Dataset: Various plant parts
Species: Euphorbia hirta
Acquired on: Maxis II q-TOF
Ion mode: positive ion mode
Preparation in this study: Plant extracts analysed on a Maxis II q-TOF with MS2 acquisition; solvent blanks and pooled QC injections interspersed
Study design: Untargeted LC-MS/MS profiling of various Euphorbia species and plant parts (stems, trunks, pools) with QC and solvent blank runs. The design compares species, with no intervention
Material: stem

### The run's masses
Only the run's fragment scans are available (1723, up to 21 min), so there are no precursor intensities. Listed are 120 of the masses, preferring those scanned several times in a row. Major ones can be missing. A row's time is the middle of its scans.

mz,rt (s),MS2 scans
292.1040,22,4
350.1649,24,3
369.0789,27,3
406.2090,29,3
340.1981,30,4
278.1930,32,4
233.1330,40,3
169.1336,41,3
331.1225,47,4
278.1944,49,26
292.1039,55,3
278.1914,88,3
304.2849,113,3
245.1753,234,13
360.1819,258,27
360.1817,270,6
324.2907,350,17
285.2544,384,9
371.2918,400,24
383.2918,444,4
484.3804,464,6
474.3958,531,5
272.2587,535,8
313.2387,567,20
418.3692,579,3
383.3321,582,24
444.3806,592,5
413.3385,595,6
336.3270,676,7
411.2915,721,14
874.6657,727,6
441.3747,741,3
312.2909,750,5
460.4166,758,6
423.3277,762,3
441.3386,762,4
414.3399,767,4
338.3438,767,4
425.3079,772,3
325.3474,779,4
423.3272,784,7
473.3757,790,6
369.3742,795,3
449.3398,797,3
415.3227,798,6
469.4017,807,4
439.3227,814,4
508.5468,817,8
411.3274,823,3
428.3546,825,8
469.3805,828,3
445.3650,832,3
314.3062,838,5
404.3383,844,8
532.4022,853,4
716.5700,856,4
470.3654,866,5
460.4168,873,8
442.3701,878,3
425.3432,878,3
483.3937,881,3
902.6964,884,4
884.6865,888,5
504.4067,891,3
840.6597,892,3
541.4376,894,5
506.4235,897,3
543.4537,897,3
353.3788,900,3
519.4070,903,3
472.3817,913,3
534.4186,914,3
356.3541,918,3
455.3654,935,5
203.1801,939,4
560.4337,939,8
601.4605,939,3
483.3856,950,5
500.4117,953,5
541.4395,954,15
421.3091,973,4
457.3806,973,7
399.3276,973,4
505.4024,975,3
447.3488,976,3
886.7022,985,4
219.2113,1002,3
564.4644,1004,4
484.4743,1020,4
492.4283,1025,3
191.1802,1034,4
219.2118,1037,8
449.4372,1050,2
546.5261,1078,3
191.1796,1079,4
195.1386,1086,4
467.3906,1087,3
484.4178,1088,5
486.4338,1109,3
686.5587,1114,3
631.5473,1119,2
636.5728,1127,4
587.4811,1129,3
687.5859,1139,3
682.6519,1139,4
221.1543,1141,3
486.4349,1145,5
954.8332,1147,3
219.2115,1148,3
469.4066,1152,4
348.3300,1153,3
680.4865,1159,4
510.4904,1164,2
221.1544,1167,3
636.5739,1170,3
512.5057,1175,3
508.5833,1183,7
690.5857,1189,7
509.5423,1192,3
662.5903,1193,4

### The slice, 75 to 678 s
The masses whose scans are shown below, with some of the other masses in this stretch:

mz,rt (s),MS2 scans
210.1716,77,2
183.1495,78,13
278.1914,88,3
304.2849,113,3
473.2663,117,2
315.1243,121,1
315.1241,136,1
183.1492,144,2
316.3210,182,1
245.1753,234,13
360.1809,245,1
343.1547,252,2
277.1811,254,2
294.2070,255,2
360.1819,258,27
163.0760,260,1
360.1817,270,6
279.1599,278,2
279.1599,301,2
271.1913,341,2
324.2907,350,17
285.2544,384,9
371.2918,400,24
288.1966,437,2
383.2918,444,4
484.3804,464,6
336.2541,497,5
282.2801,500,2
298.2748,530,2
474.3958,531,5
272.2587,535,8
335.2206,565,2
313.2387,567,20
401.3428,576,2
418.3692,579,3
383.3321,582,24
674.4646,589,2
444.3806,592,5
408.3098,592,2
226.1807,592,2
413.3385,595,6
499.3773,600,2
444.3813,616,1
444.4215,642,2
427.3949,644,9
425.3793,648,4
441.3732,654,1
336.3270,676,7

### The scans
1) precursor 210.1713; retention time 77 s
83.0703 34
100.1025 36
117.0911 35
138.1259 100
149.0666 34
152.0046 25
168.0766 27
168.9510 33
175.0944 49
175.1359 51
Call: No formula scored well. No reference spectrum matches.

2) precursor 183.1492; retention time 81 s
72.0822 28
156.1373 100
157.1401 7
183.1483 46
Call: Ion C10H19N2O+, likely [M+H]+ of C10H18N2O; structure open. A better scan would help confirm this. (p = 0.84).
Ranked candidates: N-(1-cyano-2-methylpropyl)-3-methylbutanamide, CC(C)CC(=O)NC(C#N)C(C)C as [M+H]+: 0.07; Valrocemide, CCCC(CCC)C(=O)NCC(N)=O as [M+H-H2O]+: 0.03; N-(1-cyano-2-methylpropyl)-2,2-dimethylpropanamide, CC(C)C(C#N)NC(=O)C(C)(C)C as [M+H]+: 0.03; not listed: 0.87
Peaks: 156.1373 C9H18NO+ (HCN lost); 183.1483 C10H19N2O+ precursor

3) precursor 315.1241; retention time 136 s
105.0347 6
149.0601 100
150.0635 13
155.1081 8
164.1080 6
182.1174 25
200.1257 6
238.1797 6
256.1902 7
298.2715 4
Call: Ion C18H19O5+, likely [M+H]+ of C18H18O5; structure open. A better scan would help confirm this. (p = 0.74).
Peaks: 149.0601 C9H9O2+ (C9H10O3 lost)

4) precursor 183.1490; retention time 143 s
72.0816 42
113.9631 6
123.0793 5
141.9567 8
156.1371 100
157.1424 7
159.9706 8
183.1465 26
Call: Ion C10H19N2O+, likely [M+H]+ of C10H18N2O; structure open. A better scan would help confirm this. (p = 0.91).
Ranked candidates: N-(1-cyano-2-methylpropyl)-3-methylbutanamide, CC(C)CC(=O)NC(C#N)C(C)C as [M+H]+: 0.07; Valrocemide, CCCC(CCC)C(=O)NCC(N)=O as [M+H-H2O]+: 0.04; N-(1-cyano-2-methylpropyl)-2,2-dimethylpropanamide, CC(C)C(C#N)NC(=O)C(C)(C)C as [M+H]+: 0.03; not listed: 0.86
Peaks: 123.0793 C8H11O+ (C2H8N2 lost); 156.1371 C9H18NO+ (HCN lost); 183.1465 C10H19N2O+ precursor

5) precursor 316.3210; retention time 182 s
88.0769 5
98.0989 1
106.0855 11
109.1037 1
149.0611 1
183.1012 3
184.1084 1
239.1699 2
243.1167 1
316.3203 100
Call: Best ion formula, uncertain: C19H42NO2+. A better scan would help confirm this.

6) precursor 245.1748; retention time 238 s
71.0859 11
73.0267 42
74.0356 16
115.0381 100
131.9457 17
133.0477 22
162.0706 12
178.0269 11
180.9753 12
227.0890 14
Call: The ion is C13H25O4+. A better scan would help confirm this.

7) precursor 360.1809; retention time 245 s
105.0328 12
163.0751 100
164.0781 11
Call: [M+NH4]+ of C20H22O5; best candidate, uncertain: Di(propylene glycol) dibenzoate, CC(COCC(C)OC(=O)c1ccccc1)OC(=O)c1ccccc1. (p = 0.63). Class: Benzene and substituted derivatives.
Ranked candidates for C20H22O5 [M+NH4]+: Di(propylene glycol) dibenzoate, CC(COCC(C)OC(=O)c1ccccc1)OC(=O)c1ccccc1: 0.63; 2-(2-benzoyloxypropoxy)propyl benzoate, CC(COC(=O)c1ccccc1)OCC(C)OC(=O)c1ccccc1: 0.14; 2-(1-benzoyloxypropan-2-yloxy)propyl benzoate, CC(COC(=O)c1ccccc1)OC(C)COC(=O)c1ccccc1: 0.06; 3-(3-benzoyloxypropoxy)propyl benzoate, O=C(OCCCOCCCOC(=O)c1ccccc1)c1ccccc1: 0.04; not listed: 0.13
Peaks: 105.0328 C7H5O+; 163.0751 C10H11O2+ (C10H15NO3 lost)

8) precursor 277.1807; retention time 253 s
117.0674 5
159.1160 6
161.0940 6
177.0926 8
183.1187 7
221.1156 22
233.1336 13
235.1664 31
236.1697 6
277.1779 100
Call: The ion is C17H25O3+. A better scan would help confirm this.

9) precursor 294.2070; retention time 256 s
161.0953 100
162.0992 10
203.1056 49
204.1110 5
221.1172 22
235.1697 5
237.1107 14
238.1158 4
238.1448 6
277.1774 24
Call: Best ion formula, uncertain: C17H28NO3+. Another ion of the same compound would help confirm this. (p = 0.87).
Peaks: 161.0953 C11H13O+ (C6H15NO2 lost); 221.1172 C13H17O3+ (C4H11N lost); 235.1697 C15H23O2+ (C2H5NO lost); 277.1774 C17H25O3+ (NH3 lost)

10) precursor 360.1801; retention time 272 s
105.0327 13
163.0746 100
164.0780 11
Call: [M+NH4]+ of C20H22O5; best candidate, uncertain: Di(propylene glycol) dibenzoate, CC(COCC(C)OC(=O)c1ccccc1)OC(=O)c1ccccc1. (p = 0.63).
Ranked candidates for C20H22O5 [M+NH4]+: Di(propylene glycol) dibenzoate, CC(COCC(C)OC(=O)c1ccccc1)OC(=O)c1ccccc1: 0.63; 2-(2-benzoyloxypropoxy)propyl benzoate, CC(COC(=O)c1ccccc1)OCC(C)OC(=O)c1ccccc1: 0.14; 2-(1-benzoyloxypropan-2-yloxy)propyl benzoate, CC(COC(=O)c1ccccc1)OC(C)COC(=O)c1ccccc1: 0.06; 3-(3-benzoyloxypropoxy)propyl benzoate, O=C(OCCCOCCCOC(=O)c1ccccc1)c1ccccc1: 0.04; not listed: 0.13
Peaks: 105.0327 C7H5O+; 163.0746 C10H11O2+ (C10H15NO3 lost)

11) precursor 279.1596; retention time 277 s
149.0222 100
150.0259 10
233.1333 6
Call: [M+H]+ of C16H22O4; a weak lead is Dibutyl phthalate, CCCCOC(=O)c1ccccc1C(=O)OCCCC or something close to it. (p = 0.54).
Peaks: 149.0222 C8H5O3+ (C8H18O lost)

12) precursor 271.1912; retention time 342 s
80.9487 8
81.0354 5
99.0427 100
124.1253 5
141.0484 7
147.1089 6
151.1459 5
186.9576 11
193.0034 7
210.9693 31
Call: Best ion formula, uncertain: C15H27O4+. A better scan would help confirm this.

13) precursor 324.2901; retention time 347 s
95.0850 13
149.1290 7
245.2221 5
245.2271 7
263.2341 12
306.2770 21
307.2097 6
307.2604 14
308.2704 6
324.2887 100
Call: Ion C20H38NO2+, likely [M+H]+ of C20H37NO2; structure open.

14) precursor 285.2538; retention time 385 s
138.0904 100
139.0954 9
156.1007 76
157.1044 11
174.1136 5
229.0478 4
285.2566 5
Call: Ion C16H33N2O2+, likely [M+NH4]+ of C16H29NO2; structure open. A better scan would help confirm this. (p = 0.75).
Peaks: 138.0904 C8H12NO+; 156.1007 C8H14NO2+ (C8H19N lost)

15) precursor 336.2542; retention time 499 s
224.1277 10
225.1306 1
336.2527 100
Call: The ion is C20H34NO3+. (p = 0.99).
Peaks: 224.1277 C12H18NO3+ (C8H16 lost); 336.2527 C20H34NO3+ precursor

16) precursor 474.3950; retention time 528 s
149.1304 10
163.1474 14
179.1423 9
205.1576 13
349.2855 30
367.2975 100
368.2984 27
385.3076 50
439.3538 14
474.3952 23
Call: Best ion formula, uncertain: C30H52NO3+. A better scan would help confirm this. Some main peaks are unassigned, so the spectrum may be mixed.

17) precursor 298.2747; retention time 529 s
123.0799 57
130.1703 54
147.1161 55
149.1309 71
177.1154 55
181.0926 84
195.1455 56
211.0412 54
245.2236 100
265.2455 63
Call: Best ion formula, uncertain: C18H36NO2+.

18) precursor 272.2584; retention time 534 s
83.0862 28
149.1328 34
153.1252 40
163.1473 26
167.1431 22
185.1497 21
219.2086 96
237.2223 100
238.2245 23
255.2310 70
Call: The ion is C16H34NO2+. A better scan would help confirm this.

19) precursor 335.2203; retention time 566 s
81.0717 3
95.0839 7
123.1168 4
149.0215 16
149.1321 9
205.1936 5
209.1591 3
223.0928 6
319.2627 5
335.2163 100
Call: The ion is C18H32NaO4+. A better scan would help confirm this.

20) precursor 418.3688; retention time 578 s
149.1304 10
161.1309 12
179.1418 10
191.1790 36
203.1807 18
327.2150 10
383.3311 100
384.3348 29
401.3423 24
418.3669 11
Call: Ion C27H48NO2+, likely [M+NH4]+ of C27H44O2; structure open. A better scan would help confirm this. (p = 0.87).
Ranked candidates for C27H44O2 [M+NH4]+: CC(CCC1OC1(C)C)C1CCC2C3CCC4CC(=O)CCC4(C)C3CCC12C: 0.06; 24-oxocholesterol (LMST01010133), CC(C)C(=O)CCC(C)C1CCC2C3CC=C4CC(O)CCC4(C)C3CCC12C: 0.06; not listed: 0.88
Peaks: 161.1309 C12H17+; 179.1418 C12H19O+; 191.1790 C14H23+; 383.3311 C27H43O+ (H2O + NH3 lost); 418.3669 C27H48NO2+ precursor

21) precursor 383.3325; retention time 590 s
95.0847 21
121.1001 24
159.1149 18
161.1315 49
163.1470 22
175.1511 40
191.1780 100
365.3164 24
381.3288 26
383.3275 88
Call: This mass peaks at the same time as that of scan 20, and the two masses fit one molecule, C27H44O2, as [M+NH4]+ there and [M+H-H2O]+ here. That would make the ion C27H43O+.
Peaks: 95.0847 C7H11+; 161.1315 C12H17+; 163.1470 C12H19+; 191.1780 C14H23+ (C13H20O lost); 383.3275 C27H43O+ precursor

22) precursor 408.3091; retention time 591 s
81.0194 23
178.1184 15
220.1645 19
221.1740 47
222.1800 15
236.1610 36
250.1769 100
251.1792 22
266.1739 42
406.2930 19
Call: Best ion formula, uncertain: C22H43NNaO4+. Another ion of the same compound would help confirm this. (p = 0.79).
Peaks: 221.1740 C11H25O4+ (C11H18NNa lost); 236.1610 C12H23NNaO2+ (C10H20O2 lost); 250.1769 C13H25NNaO2+ (C9H18O2 lost)

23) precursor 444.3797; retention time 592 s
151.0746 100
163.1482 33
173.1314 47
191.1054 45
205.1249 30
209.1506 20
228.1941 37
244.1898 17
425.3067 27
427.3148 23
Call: Fragments with one fitting formula: 173.1314 C13H17+, 163.1482 C12H19+. Ranked ion formulas (unconfirmed): C24H50N3O4+ 0.11. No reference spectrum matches.

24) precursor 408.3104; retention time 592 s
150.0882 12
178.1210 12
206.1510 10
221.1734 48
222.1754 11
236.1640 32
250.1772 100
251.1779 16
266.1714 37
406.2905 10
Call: Best ion formula, uncertain: C22H43NNaO4+. Another ion of the same compound would help confirm this. (p = 0.77).
Peaks: 150.0882 C7H13NNaO+; 178.1210 C11H16NO+; 206.1510 C11H21NNaO+; 221.1734 C11H25O4+ (C11H18NNa lost); 250.1772 C13H25NNaO2+ (C9H18O2 lost); 266.1714 C13H25NNaO3+ (C9H18O lost)

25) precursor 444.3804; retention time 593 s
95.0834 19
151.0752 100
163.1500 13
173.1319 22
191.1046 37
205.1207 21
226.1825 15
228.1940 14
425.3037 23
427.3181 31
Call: Fragments with one fitting formula: 173.1319 C13H17+. No formula scored well. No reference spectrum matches.

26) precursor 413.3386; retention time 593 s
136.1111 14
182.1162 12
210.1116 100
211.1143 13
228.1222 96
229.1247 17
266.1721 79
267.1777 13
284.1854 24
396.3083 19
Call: Ion C23H45N2O4+, likely [M+NH4]+ of C23H41NO4; structure open. (p = 0.81).
Peaks: 136.1111 C9H14N+; 182.1162 C10H16NO2+; 210.1116 C11H16NO3+; 228.1222 C11H18NO4+ (C12H27N lost); 284.1854 C15H26NO4+ (C8H19N lost); 396.3083 C23H42NO4+ (NH3 lost)

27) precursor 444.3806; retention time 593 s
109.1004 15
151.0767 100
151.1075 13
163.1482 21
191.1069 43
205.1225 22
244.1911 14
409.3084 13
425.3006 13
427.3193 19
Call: Fragments with one fitting formula: 163.1482 C12H19+, 109.1004 C8H13+. No formula scored well. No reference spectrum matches.

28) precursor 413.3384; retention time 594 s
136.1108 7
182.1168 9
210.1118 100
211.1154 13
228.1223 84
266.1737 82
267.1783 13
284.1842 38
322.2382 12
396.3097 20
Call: Ion C23H45N2O4+, likely [M+NH4]+ of C23H41NO4; structure open. (p = 0.80).
Peaks: 136.1108 C9H14N+; 182.1168 C10H16NO2+; 210.1118 C11H16NO3+; 228.1223 C11H18NO4+ (C12H27N lost); 284.1842 C15H26NO4+ (C8H19N lost); 396.3097 C23H42NO4+ (NH3 lost)

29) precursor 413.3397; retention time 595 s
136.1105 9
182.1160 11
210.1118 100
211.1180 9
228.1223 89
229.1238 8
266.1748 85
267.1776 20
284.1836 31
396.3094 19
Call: Ion C23H45N2O4+, likely [M+NH4]+ of C23H41NO4; structure open. (p = 0.81).
Peaks: 182.1160 C10H16NO2+; 210.1118 C11H16NO3+; 228.1223 C11H18NO4+ (C12H27N lost); 284.1836 C15H26NO4+ (C8H19N lost); 396.3094 C23H42NO4+ (NH3 lost)

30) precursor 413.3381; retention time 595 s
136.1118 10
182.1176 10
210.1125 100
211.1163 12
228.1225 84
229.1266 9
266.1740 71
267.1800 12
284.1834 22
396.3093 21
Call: Ion C23H45N2O4+, likely [M+NH4]+ of C23H41NO4; structure open. (p = 0.81).
Peaks: 136.1118 C9H14N+; 182.1176 C10H16NO2+; 210.1125 C11H16NO3+; 228.1225 C11H18NO4+ (C12H27N lost); 284.1834 C15H26NO4+ (C8H19N lost); 396.3093 C23H42NO4+ (NH3 lost)

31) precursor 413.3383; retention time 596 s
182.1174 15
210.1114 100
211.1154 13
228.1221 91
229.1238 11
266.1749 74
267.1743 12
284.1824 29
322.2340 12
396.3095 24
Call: Ion C23H45N2O4+, likely [M+NH4]+ of C23H41NO4; structure open. (p = 0.81).
Peaks: 182.1174 C10H16NO2+; 210.1114 C11H16NO3+; 228.1221 C11H18NO4+ (C12H27N lost); 396.3095 C23H42NO4+ (NH3 lost)

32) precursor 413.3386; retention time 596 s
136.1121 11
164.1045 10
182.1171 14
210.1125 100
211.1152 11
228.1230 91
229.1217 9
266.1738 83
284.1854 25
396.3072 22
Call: Ion C23H45N2O4+, likely [M+NH4]+ of C23H41NO4; structure open. (p = 0.81).
Peaks: 136.1121 C9H14N+; 182.1171 C10H16NO2+; 210.1125 C11H16NO3+; 228.1230 C11H18NO4+ (C12H27N lost); 284.1854 C15H26NO4+ (C8H19N lost); 396.3072 C23H42NO4+ (NH3 lost)

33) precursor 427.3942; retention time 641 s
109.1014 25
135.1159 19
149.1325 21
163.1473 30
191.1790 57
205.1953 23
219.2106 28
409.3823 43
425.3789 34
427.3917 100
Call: Ion C30H51O+, likely [M+H]+ of C30H50O; structure open. (p = 0.86).
Peaks: 109.1014 C8H13+; 163.1473 C12H19+; 191.1790 C14H23+; 205.1953 C15H25+; 219.2106 C16H27+; 409.3823 C30H49+ (H2O lost); 427.3917 C30H51O+ precursor

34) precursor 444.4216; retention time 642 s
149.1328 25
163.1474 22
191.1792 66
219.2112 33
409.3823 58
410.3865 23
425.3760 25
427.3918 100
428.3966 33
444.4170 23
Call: Ion C30H54NO+, likely [M+NH4]+ of C30H50O; structure open. (p = 0.74).
Ranked candidates for C30H50O [M+NH4]+: beta-amyrin, CC1(C)CCC2(C)CCC3(C)C(=CCC4C5(C)CCC(O)C(C)(C)C5CCC43C)C2C1: 0.22; CC(C)C1=C2CCC3(C)C(CCC4C5(C)CCC(O)C(C)(C)C5CCC43C)C2(C)CC1: 0.04; not listed: 0.74
Peaks: 163.1474 C12H19+; 191.1792 C14H23+; 409.3823 C30H49+ (H2O + NH3 lost); 427.3918 C30H51O+ (NH3 lost); 444.4170 C30H54NO+ precursor

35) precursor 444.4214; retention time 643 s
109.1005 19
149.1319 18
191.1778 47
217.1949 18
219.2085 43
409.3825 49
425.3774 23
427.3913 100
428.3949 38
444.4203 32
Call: Ion C30H54NO+, likely [M+NH4]+ of C30H50O; structure open. (p = 0.74).
Ranked candidates for C30H50O [M+NH4]+: beta-amyrin, CC1(C)CCC2(C)CCC3(C)C(=CCC4C5(C)CCC(O)C(C)(C)C5CCC43C)C2C1: 0.22; CC(C)C1=C2CCC3(C)C(CCC4C5(C)CCC(O)C(C)(C)C5CCC43C)C2(C)CC1: 0.04; not listed: 0.74
Peaks: 109.1005 C8H13+; 191.1778 C14H23+; 217.1949 C16H25+; 409.3825 C30H49+ (H2O + NH3 lost); 427.3913 C30H51O+ (NH3 lost); 444.4203 C30H54NO+ precursor

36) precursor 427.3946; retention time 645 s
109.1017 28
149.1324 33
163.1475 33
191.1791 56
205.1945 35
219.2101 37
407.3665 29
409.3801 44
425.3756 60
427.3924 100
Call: The ion is C30H51O+. (p = 1.00).
Peaks: 109.1017 C8H13+; 163.1475 C12H19+; 191.1791 C14H23+; 205.1945 C15H25+; 219.2101 C16H27+; 409.3801 C30H49+ (H2O lost); 427.3924 C30H51O+ precursor

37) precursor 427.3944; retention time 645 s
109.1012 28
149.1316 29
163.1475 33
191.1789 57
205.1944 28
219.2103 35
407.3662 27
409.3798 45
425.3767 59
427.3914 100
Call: The ion is C30H51O+. (p = 1.00).
Peaks: 109.1012 C8H13+; 163.1475 C12H19+; 191.1789 C14H23+; 205.1944 C15H25+; 219.2103 C16H27+; 409.3798 C30H49+ (H2O lost); 427.3914 C30H51O+ precursor

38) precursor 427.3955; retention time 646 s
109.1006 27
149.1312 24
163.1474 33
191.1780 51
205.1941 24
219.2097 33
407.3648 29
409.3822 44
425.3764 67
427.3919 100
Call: The ion is C30H51O+. (p = 1.00).
Peaks: 109.1006 C8H13+; 163.1474 C12H19+; 191.1780 C14H23+; 205.1941 C15H25+; 219.2097 C16H27+; 409.3822 C30H49+ (H2O lost); 427.3919 C30H51O+ precursor

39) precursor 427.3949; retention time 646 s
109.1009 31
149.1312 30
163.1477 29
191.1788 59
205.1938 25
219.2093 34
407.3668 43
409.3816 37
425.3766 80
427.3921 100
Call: The ion is C30H51O+. (p = 1.00).
Peaks: 109.1009 C8H13+; 163.1477 C12H19+; 191.1788 C14H23+; 205.1938 C15H25+; 219.2093 C16H27+; 409.3816 C30H49+ (H2O lost); 427.3921 C30H51O+ precursor

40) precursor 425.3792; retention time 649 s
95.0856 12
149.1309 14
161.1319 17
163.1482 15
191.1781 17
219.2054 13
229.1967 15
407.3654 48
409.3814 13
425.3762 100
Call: The ion is C30H49O+.

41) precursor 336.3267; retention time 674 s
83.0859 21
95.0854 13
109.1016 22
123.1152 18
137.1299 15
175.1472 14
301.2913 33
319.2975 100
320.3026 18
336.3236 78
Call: A weak lead: FA 22:2 amide, C22H41NO, [M+H]+. (p = 0.65).
Peaks: 83.0859 C6H11+; 95.0854 C7H11+; 109.1016 C8H13+; 175.1472 C13H19+; 319.2975 C22H39O+ (NH3 lost); 336.3236 C22H42NO+ precursor

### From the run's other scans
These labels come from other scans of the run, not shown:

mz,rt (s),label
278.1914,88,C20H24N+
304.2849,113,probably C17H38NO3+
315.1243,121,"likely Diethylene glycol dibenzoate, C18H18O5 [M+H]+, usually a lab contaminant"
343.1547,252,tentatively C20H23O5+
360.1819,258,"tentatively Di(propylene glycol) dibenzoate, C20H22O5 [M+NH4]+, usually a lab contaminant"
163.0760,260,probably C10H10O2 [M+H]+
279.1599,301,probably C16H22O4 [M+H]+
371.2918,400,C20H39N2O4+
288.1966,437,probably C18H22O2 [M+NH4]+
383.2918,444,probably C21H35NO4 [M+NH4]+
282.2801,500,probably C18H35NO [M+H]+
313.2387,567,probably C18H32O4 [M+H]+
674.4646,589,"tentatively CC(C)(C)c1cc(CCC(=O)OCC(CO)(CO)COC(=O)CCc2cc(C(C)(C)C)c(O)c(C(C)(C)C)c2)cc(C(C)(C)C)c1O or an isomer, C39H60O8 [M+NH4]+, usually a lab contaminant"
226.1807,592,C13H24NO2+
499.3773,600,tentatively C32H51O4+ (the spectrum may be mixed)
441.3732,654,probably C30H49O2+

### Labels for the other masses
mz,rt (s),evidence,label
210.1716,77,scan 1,unknown
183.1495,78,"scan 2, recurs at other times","probably C10H18N2O [M+H]+ (perhaps background, or a peak's tail)"
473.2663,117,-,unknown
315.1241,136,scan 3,probably C18H18O5 [M+H]+
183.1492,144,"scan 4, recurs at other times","probably C10H18N2O [M+H]+ (perhaps background, or a peak's tail)"
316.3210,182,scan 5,tentatively C19H42NO2+
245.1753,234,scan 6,probably C13H25O4+
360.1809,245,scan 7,"tentatively Di(propylene glycol) dibenzoate, C20H22O5 [M+NH4]+, usually a lab contaminant"
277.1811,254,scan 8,probably C17H25O3+
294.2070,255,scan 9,tentatively C17H28NO3+
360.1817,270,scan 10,"tentatively Di(propylene glycol) dibenzoate, C20H22O5 [M+NH4]+, usually a lab contaminant"
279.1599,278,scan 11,"tentatively Dibutyl phthalate or an isomer, C16H22O4 [M+H]+, usually a lab contaminant"
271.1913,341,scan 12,tentatively C15H27O4+
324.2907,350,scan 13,probably C20H37NO2 [M+H]+
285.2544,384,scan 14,probably C16H29NO2 [M+NH4]+
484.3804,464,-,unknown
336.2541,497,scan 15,C20H34NO3+
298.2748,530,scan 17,tentatively C18H36NO2+
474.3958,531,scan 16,tentatively C30H52NO3+ (the spectrum may be mixed)
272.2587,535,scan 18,probably C16H34NO2+
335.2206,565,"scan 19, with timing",probably [M+Na]+ of the molecule that gives 313.2387 (C18H32O4)
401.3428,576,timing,probably [M+H]+ of the molecule that gives 418.3692 (C27H44O2)
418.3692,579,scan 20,probably C27H44O2 [M+NH4]+
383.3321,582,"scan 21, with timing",probably [M+H-H2O]+ of the molecule that gives 418.3692 (C27H44O2)
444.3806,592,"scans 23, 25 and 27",unknown
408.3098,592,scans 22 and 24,tentatively C22H43NNaO4+
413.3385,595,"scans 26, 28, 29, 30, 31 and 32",probably C23H41NO4 [M+NH4]+
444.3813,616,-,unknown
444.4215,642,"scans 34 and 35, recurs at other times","probably C30H50O [M+NH4]+ (perhaps background, or a peak's tail)"
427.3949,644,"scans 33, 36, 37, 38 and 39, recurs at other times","probably C30H50O [M+H]+ (perhaps background, or a peak's tail)"
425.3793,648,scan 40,probably C30H49O+
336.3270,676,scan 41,"tentatively FA 22:2 amide, C22H41NO [M+H]+, usually a lab contaminant"

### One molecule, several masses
- At 567 s, 2 masses probably come from one molecule, C18H32O4: 313.2387 [M+H]+ and 335.2206 [M+Na]+.
- At 579 s, 3 masses probably come from one molecule, C27H44O2: 418.3692 [M+NH4]+, 401.3428 [M+H]+ and 383.3321 [M+H-H2O]+.